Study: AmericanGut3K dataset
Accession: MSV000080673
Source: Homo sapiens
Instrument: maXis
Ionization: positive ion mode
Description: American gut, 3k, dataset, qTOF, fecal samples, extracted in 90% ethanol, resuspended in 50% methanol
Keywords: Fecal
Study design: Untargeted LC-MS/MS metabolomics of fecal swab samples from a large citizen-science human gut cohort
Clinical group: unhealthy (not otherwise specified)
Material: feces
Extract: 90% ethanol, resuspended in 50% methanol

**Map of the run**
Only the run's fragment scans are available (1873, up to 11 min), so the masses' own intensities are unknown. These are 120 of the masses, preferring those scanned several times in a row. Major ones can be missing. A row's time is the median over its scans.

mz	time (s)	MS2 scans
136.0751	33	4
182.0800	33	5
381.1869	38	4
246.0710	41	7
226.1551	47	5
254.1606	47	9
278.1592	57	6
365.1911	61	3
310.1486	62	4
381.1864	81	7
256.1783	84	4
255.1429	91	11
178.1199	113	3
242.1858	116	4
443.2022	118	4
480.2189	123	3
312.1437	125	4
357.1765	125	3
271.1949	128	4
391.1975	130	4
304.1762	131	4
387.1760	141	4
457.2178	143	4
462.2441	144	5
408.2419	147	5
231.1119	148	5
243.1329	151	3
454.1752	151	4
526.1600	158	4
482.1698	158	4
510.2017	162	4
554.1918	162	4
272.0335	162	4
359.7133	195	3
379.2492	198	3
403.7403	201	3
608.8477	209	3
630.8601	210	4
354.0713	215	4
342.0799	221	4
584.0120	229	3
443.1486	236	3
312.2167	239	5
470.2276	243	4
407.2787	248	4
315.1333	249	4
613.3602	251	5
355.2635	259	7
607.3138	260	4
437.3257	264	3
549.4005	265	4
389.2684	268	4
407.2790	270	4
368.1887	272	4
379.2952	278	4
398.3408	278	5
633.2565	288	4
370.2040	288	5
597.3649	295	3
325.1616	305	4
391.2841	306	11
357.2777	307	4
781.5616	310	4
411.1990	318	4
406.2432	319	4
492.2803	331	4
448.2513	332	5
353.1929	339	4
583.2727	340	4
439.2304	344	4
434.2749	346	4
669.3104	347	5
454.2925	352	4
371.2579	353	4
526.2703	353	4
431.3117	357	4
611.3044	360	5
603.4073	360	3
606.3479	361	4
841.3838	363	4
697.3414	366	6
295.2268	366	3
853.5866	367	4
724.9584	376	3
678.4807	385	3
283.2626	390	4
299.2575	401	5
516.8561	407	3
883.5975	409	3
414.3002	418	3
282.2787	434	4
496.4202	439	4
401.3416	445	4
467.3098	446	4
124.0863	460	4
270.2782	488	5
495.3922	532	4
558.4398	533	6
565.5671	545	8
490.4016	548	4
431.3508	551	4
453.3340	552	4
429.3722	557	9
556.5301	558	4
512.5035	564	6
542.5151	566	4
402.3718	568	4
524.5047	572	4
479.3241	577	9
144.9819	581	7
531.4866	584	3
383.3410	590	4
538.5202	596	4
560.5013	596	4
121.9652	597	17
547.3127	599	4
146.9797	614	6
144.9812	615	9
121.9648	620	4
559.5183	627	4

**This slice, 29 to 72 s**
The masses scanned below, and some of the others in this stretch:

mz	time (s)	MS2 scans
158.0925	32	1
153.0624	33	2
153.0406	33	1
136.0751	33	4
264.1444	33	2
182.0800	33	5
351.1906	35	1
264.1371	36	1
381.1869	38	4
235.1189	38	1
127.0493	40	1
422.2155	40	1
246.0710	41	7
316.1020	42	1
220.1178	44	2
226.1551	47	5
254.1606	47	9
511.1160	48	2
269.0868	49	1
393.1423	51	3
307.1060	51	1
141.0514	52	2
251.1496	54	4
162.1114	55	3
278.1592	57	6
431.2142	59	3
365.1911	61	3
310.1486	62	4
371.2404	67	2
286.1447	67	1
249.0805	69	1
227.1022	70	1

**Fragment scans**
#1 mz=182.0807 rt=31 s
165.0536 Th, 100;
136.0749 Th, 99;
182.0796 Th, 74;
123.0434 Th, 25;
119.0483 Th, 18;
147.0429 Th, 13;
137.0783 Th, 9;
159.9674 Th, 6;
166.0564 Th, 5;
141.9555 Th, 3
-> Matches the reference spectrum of Tyrosine. Formula C9H11NO3, ion [M+H]+, structure NC(Cc1ccc(O)cc1)C(=O)O. Regioisomers cannot be ruled out by MS2. (Organic acids and derivatives / Carboxylic acids and derivatives).
Fragment ions: m/z 119.0483 C8H7O+; m/z 123.0434 C7H7O2+; m/z 136.0749 C8H10NO+; m/z 147.0429 C9H7O2+; m/z 165.0536 C9H9O3+; m/z 182.0796 C9H12NO3+ precursor

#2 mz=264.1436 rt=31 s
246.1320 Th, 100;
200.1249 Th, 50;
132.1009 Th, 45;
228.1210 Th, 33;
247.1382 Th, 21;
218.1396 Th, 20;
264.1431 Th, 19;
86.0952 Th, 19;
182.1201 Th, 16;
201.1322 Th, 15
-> Likely formula C11H21NO6 ([M+H]+, ion C11H22NO6+). Likely class: Carboxylic acids and derivatives.
Fragment ions: m/z 86.0952 C5H12N+; m/z 132.1009 C6H14NO2+; m/z 228.1210 C11H18NO4+; m/z 246.1320 C11H20NO5+; m/z 264.1431 C11H22NO6+ precursor
Ranked candidates for C11H21NO6 [M+H]+: CC(C)CC(NCC(=O)C(O)C(O)CO)C(=O)O 0.19; CC(C)CC(NCC1(O)OCC(O)C1O)C(=O)O (in silico) 0.11; CCC(C)C(NCC(=O)C(O)C(O)CO)C(=O)O 0.04; not listed 0.66

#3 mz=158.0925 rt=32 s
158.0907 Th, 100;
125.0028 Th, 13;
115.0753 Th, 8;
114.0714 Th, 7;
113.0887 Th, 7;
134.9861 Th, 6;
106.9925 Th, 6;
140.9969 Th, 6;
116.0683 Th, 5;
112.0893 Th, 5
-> Best ion formula, uncertain: C6H12N3O2+. This scan alone may not settle the call.

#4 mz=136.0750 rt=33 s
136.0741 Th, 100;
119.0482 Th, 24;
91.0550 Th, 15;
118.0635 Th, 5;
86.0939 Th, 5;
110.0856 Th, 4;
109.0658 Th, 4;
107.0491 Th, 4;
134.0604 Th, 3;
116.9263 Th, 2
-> The ion is C8H10NO+. May be an in-source fragment.
Fragment ions: m/z 91.0550 C7H7+; m/z 107.0491 C7H7O+; m/z 118.0635 C8H8N+; m/z 119.0482 C8H7O+; m/z 136.0741 C8H10NO+ precursor

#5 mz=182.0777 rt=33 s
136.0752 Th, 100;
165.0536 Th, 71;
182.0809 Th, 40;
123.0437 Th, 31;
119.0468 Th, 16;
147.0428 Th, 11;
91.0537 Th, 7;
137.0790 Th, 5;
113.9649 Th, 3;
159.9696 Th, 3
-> Best ion formula, uncertain: C7H13NNaO3+. This scan alone may not settle the call.

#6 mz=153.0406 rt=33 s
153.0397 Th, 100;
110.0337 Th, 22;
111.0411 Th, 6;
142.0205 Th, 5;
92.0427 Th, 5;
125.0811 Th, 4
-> Likely formula C5H4N4O2 ([M+H]+, ion C5H5N4O2+).
Fragment ions: m/z 110.0337 C4H4N3O+; m/z 153.0397 C5H5N4O2+ precursor
Ranked candidates for C5H4N4O2 [M+H]+: Oxypurinol, O=c1nc2[nH][nH]cc-2c(=O)[nH]1 0.34; 7,7a-dihydropyrazolo[3,4-d]pyrimidine-4,6-dione, O=C1NC(=O)C2=CN=NC2N1 0.03; not listed 0.63

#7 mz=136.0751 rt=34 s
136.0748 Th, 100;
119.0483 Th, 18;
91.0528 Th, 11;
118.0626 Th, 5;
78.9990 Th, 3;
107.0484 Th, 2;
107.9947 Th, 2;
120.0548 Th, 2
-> The ion is C8H10NO+. May be an in-source fragment.
Fragment ions: m/z 91.0528 C7H7+; m/z 107.0484 C7H7O+; m/z 119.0483 C8H7O+; m/z 136.0748 C8H10NO+ precursor

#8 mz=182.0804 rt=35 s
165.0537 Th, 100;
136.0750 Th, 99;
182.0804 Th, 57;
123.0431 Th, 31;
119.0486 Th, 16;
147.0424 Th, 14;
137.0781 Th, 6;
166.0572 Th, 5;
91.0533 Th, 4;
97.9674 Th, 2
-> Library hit: Tyrosine; C9H11NO3; [M+H]+; NC(Cc1ccc(O)cc1)C(=O)O. Belongs to Organic acids and derivatives > Carboxylic acids and derivatives.
Fragment ions: m/z 119.0486 C8H7O+; m/z 123.0431 C7H7O2+; m/z 136.0750 C8H10NO+; m/z 147.0424 C9H7O2+; m/z 165.0537 C9H9O3+; m/z 182.0804 C9H12NO3+ precursor

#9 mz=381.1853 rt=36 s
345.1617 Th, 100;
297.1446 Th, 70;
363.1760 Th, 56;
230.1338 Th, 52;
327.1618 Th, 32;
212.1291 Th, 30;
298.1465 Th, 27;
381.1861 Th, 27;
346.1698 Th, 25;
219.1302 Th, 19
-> Best ion formula, uncertain: C15H29N2O9+.
Fragment ions: m/z 297.1446 C14H21N2O5+; m/z 327.1618 C13H27O9+; m/z 345.1617 C15H25N2O7+; m/z 363.1760 C15H27N2O8+; m/z 381.1861 C15H29N2O9+ precursor

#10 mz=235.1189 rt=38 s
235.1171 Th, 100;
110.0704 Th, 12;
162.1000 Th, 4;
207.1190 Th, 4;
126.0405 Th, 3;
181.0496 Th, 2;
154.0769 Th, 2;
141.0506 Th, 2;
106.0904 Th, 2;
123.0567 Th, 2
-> Tentatively Cyclo(his-pro), O=C1C(Cc2cnc[nH]2)N=C(O)C2CCCN12 (C11H14N4O2, [M+H]+).

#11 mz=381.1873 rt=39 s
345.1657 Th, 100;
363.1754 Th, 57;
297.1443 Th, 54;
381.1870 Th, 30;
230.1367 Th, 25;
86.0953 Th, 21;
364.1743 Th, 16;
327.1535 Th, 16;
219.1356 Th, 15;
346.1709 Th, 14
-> Likely formula C15H28N2O9 ([M+H]+, ion C15H29N2O9+). Likely class: Carboxylic acids and derivatives.
Fragment ions: m/z 86.0953 C5H12N+; m/z 219.1356 C14H19O2+; m/z 230.1367 C11H20NO4+; m/z 297.1443 C14H21N2O5+; m/z 327.1535 C15H23N2O6+; m/z 345.1657 C15H25N2O7+; m/z 363.1754 C15H27N2O8+; m/z 381.1870 C15H29N2O9+ precursor

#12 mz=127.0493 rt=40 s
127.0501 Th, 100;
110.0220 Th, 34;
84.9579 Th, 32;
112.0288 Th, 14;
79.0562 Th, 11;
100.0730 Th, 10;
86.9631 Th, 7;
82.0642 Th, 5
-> Likely formula C5H6N2O2 ([M+H]+, ion C5H7N2O2+).

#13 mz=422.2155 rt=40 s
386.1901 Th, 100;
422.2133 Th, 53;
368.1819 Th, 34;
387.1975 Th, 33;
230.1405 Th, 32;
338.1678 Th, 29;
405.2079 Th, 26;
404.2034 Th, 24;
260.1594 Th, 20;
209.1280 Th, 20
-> Best ion formula, uncertain: C17H32N3O9+.
Fragment ions: m/z 209.1280 C11H17N2O2+; m/z 260.1594 C11H22N3O4+; m/z 338.1678 C16H24N3O5+; m/z 368.1819 C17H26N3O6+; m/z 386.1901 C17H28N3O7+; m/z 404.2034 C17H30N3O8+; m/z 422.2133 C17H32N3O9+ precursor
Ranked candidates for C17H31N3O9 [M+H]+: CC(C)CC(NCC(=O)C(O)C(O)C(O)CO)C(=O)NC(CCC(N)=O)C(=O)O (in silico) 0.07; CCC(C)C(NCC(=O)C(O)C(O)C(O)CO)C(=O)NC(CCC(N)=O)C(=O)O (in silico) 0.03; not listed 0.90

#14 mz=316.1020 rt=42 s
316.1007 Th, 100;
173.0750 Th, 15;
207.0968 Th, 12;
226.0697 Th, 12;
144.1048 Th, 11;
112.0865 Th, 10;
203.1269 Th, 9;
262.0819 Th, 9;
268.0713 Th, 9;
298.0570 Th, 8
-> Best ion formula, uncertain: C13H18NO8+. This scan alone may not settle the call.

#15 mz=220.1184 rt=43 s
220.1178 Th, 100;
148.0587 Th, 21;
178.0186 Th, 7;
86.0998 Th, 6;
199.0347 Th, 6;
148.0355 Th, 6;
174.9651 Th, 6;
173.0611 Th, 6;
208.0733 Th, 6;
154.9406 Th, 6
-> The ion is C10H14N5O+. This scan alone may not settle the call.

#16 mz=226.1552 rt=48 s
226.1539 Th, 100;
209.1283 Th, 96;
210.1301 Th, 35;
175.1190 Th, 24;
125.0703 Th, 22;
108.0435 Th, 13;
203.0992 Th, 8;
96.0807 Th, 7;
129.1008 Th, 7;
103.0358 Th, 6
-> Likely formula C11H19N3O2 ([M+H]+, ion C11H20N3O2+). Likely class: Carboxylic acids and derivatives. This scan alone may not settle the call.
Fragment ions: m/z 96.0807 C6H10N+; m/z 108.0435 C6H6NO+; m/z 125.0703 C6H9N2O+; m/z 129.1008 C6H13N2O+; m/z 209.1283 C11H17N2O2+; m/z 226.1539 C11H20N3O2+ precursor
Ranked candidates for C11H19N3O2 [M+H]+: NCCCCC1NC(=O)C2CCCN2C1=O 0.36; not listed 0.64

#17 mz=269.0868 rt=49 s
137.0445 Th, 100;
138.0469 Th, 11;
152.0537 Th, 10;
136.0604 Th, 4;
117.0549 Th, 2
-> [M+H]+ of C10H12N4O5, probably Inosine, O=c1nc[nH]c2c1ncn2C1OC(CO)C(O)C1O. Likely class: Purine nucleosides.
Fragment ions: m/z 137.0445 C5H5N4O+ from *n1cnc2c(=O)nc[nH]c21; m/z 152.0537 C4H10NO5+
Ranked candidates for C10H12N4O5 [M+H]+: Inosine, O=c1nc[nH]c2c1ncn2C1OC(CO)C(O)C1O 0.88; not listed 0.12

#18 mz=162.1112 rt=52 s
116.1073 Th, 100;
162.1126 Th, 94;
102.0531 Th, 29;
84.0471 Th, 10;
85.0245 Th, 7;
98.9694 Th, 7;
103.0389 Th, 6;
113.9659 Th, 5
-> Best ion formula, uncertain: C7H16NO3+. Likely class: Carboxylic acids and derivatives. This scan alone may not settle the call.
Fragment ions: m/z 102.0531 C4H8NO2+; m/z 103.0389 C4H7O3+; m/z 116.1073 C6H14NO+; m/z 162.1126 C7H16NO3+ precursor

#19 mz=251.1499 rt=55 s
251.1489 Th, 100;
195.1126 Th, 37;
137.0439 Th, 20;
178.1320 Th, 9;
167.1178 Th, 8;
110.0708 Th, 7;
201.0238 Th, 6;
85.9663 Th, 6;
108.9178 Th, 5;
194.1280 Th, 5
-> Candidate ion formulas, none certain: C12H19N4O2+, score 0.86. Top candidate: [M+H]+ of C12H18N4O2. If C12H19N4O2+: fragment formulas: 195.1126 C10H15N2O2+, 194.1280 C10H16N3O+, 178.1320 C10H16N3+, 167.1178 C9H15N2O+, 137.0439 C5H5N4O+, 110.0708 C5H8N3+.

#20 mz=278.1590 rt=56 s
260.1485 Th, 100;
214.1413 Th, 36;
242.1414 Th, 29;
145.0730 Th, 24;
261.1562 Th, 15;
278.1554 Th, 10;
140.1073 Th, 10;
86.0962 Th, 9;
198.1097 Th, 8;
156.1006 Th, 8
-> Likely formula C12H23NO6 ([M+H]+, ion C12H24NO6+).
Fragment ions: m/z 86.0962 C5H12N+; m/z 140.1073 C8H14NO+; m/z 156.1006 C8H14NO2+; m/z 214.1413 C11H20NO3+; m/z 260.1485 C12H22NO5+; m/z 278.1554 C12H24NO6+ precursor

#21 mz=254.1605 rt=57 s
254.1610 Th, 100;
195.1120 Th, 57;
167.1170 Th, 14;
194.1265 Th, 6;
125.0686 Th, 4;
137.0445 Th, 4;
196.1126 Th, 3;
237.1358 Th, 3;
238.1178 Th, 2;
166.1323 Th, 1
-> The ion is C11H20N5O2+. Likely class: Carboxylic acids and derivatives.
Fragment ions: m/z 137.0445 C5H5N4O+; m/z 167.1170 C9H15N2O+; m/z 194.1265 C10H16N3O+; m/z 195.1120 C10H15N2O2+; m/z 254.1610 C11H20N5O2+ precursor

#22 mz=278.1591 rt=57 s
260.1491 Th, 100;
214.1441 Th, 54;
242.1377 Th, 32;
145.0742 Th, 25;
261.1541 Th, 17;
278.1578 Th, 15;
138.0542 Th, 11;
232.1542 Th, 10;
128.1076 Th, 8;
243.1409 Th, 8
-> Likely formula C12H23NO6 ([M+H]+, ion C12H24NO6+).
Fragment ions: m/z 128.1076 C7H14NO+; m/z 138.0542 C7H8NO2+; m/z 214.1441 C11H20NO3+; m/z 232.1542 C11H22NO4+; m/z 242.1377 C12H20NO4+; m/z 260.1491 C12H22NO5+; m/z 278.1578 C12H24NO6+ precursor

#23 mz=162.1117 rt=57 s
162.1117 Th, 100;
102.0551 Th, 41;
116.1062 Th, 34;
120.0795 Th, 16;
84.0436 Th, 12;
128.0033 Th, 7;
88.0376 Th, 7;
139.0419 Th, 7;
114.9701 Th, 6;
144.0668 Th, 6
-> The ion is C7H16NO3+. Likely class: Carboxylic acids and derivatives.
Fragment ions: m/z 84.0436 C4H6NO+; m/z 88.0376 C3H6NO2+; m/z 102.0551 C4H8NO2+; m/z 116.1062 C6H14NO+; m/z 162.1117 C7H16NO3+ precursor

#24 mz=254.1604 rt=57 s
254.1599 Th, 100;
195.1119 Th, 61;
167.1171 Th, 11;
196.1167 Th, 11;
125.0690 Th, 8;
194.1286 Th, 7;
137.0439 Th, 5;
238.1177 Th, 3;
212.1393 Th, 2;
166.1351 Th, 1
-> The ion is C11H20N5O2+. Likely class: Carboxylic acids and derivatives.
Fragment ions: m/z 137.0439 C5H5N4O+; m/z 167.1171 C9H15N2O+; m/z 194.1286 C10H16N3O+; m/z 195.1119 C10H15N2O2+; m/z 254.1599 C11H20N5O2+ precursor

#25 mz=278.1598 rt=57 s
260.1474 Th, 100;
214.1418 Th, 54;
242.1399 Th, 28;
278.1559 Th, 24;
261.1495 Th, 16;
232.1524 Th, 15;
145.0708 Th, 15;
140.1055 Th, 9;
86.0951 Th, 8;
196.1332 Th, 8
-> Likely formula C12H23NO6 ([M+H]+, ion C12H24NO6+).
Fragment ions: m/z 86.0951 C5H12N+; m/z 140.1055 C8H14NO+; m/z 196.1332 C11H18NO2+; m/z 214.1418 C11H20NO3+; m/z 232.1524 C11H22NO4+; m/z 260.1474 C12H22NO5+; m/z 278.1559 C12H24NO6+ precursor

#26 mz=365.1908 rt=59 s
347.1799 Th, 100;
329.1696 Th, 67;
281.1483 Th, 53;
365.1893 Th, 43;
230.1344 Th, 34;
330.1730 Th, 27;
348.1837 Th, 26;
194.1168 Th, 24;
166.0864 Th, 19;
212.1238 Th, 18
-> Best ion formula, uncertain: C15H29N2O8+.
Fragment ions: m/z 166.0864 C9H12NO2+; m/z 194.1168 C11H16NO2+; m/z 281.1483 C14H21N2O4+; m/z 329.1696 C15H25N2O6+; m/z 347.1799 C15H27N2O7+; m/z 365.1893 C15H29N2O8+ precursor

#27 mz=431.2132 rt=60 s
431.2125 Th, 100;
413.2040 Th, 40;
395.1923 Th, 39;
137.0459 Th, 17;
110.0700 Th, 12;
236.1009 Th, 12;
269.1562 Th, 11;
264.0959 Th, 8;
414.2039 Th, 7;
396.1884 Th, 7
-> Precursor loses 2 H2O to 395.1923.

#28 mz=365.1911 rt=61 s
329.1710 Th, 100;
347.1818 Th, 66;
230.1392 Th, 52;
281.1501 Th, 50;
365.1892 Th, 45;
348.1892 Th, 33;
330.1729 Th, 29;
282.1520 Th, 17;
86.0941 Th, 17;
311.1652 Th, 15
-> Likely formula C15H28N2O8 ([M+H]+, ion C15H29N2O8+).
Fragment ions: m/z 230.1392 C11H20NO4+; m/z 281.1501 C14H21N2O4+; m/z 329.1710 C15H25N2O6+; m/z 347.1818 C15H27N2O7+; m/z 365.1892 C15H29N2O8+ precursor

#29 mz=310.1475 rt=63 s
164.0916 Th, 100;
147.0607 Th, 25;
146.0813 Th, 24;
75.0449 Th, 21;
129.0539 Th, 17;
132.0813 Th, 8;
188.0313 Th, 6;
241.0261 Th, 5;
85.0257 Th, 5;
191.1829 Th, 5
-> Low-mass fragments fit 132.0813 C9H10N+, 75.0449 C3H7O2+.

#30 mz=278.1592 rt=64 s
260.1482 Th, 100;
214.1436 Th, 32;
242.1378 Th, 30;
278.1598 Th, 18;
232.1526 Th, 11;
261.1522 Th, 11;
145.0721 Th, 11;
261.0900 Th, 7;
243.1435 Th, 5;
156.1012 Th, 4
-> Likely formula C12H23NO6 ([M+H]+, ion C12H24NO6+).
Fragment ions: m/z 156.1012 C8H14NO2+; m/z 214.1436 C11H20NO3+; m/z 232.1526 C11H22NO4+; m/z 242.1378 C12H20NO4+; m/z 260.1482 C12H22NO5+; m/z 278.1598 C12H24NO6+ precursor

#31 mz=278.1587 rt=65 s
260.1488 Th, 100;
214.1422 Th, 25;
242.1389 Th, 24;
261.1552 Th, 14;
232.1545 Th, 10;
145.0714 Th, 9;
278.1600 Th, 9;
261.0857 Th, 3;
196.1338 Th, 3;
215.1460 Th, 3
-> Likely formula C12H23NO6 ([M+H]+, ion C12H24NO6+).
Fragment ions: m/z 214.1422 C11H20NO3+; m/z 232.1545 C11H22NO4+; m/z 242.1389 C12H20NO4+; m/z 260.1488 C12H22NO5+; m/z 278.1600 C12H24NO6+ precursor

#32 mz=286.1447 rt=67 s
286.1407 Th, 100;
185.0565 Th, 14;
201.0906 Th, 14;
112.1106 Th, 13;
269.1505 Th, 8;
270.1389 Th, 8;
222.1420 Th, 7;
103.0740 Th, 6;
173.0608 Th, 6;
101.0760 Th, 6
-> Low-mass fragments fit 112.1106 C7H14N+.

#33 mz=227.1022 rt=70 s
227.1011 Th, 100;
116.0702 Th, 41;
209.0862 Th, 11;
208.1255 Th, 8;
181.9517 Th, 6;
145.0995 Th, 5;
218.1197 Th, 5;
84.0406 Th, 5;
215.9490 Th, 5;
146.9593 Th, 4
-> Likely formula C10H14N2O4 ([M+H]+, ion C10H15N2O4+).

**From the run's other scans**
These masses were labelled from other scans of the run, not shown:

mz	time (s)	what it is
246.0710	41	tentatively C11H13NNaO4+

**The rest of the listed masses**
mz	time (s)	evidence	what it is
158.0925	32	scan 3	tentatively C6H12N3O2+
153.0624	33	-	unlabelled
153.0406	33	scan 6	probably C5H4N4O2 [M+H]+
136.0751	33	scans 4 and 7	C8H10NO+
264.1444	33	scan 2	probably C11H21NO6 [M+H]+
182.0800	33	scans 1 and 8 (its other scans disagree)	putatively Tyrosine, C9H11NO3 [M+H]+
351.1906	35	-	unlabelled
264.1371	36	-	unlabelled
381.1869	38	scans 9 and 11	probably C15H28N2O9 [M+H]+
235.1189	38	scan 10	tentatively Cyclo(his-pro), C11H14N4O2 [M+H]+
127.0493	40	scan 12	probably C5H6N2O2 [M+H]+
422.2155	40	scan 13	tentatively C17H32N3O9+
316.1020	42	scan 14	tentatively C13H18NO8+
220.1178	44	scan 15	probably C10H14N5O+
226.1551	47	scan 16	probably C11H19N3O2 [M+H]+
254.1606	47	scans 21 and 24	C11H20N5O2+
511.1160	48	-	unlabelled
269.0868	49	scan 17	likely Inosine, C10H12N4O5 [M+H]+
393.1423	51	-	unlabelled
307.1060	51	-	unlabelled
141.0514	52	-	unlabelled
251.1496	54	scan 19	unlabelled
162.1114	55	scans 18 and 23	tentatively C7H16NO3+
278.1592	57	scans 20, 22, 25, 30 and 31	probably C12H23NO6 [M+H]+
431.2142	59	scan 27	unlabelled
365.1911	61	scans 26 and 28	probably C15H28N2O8 [M+H]+
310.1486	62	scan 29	unlabelled
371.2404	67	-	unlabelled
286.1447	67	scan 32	unlabelled
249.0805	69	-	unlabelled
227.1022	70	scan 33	probably C10H14N2O4 [M+H]+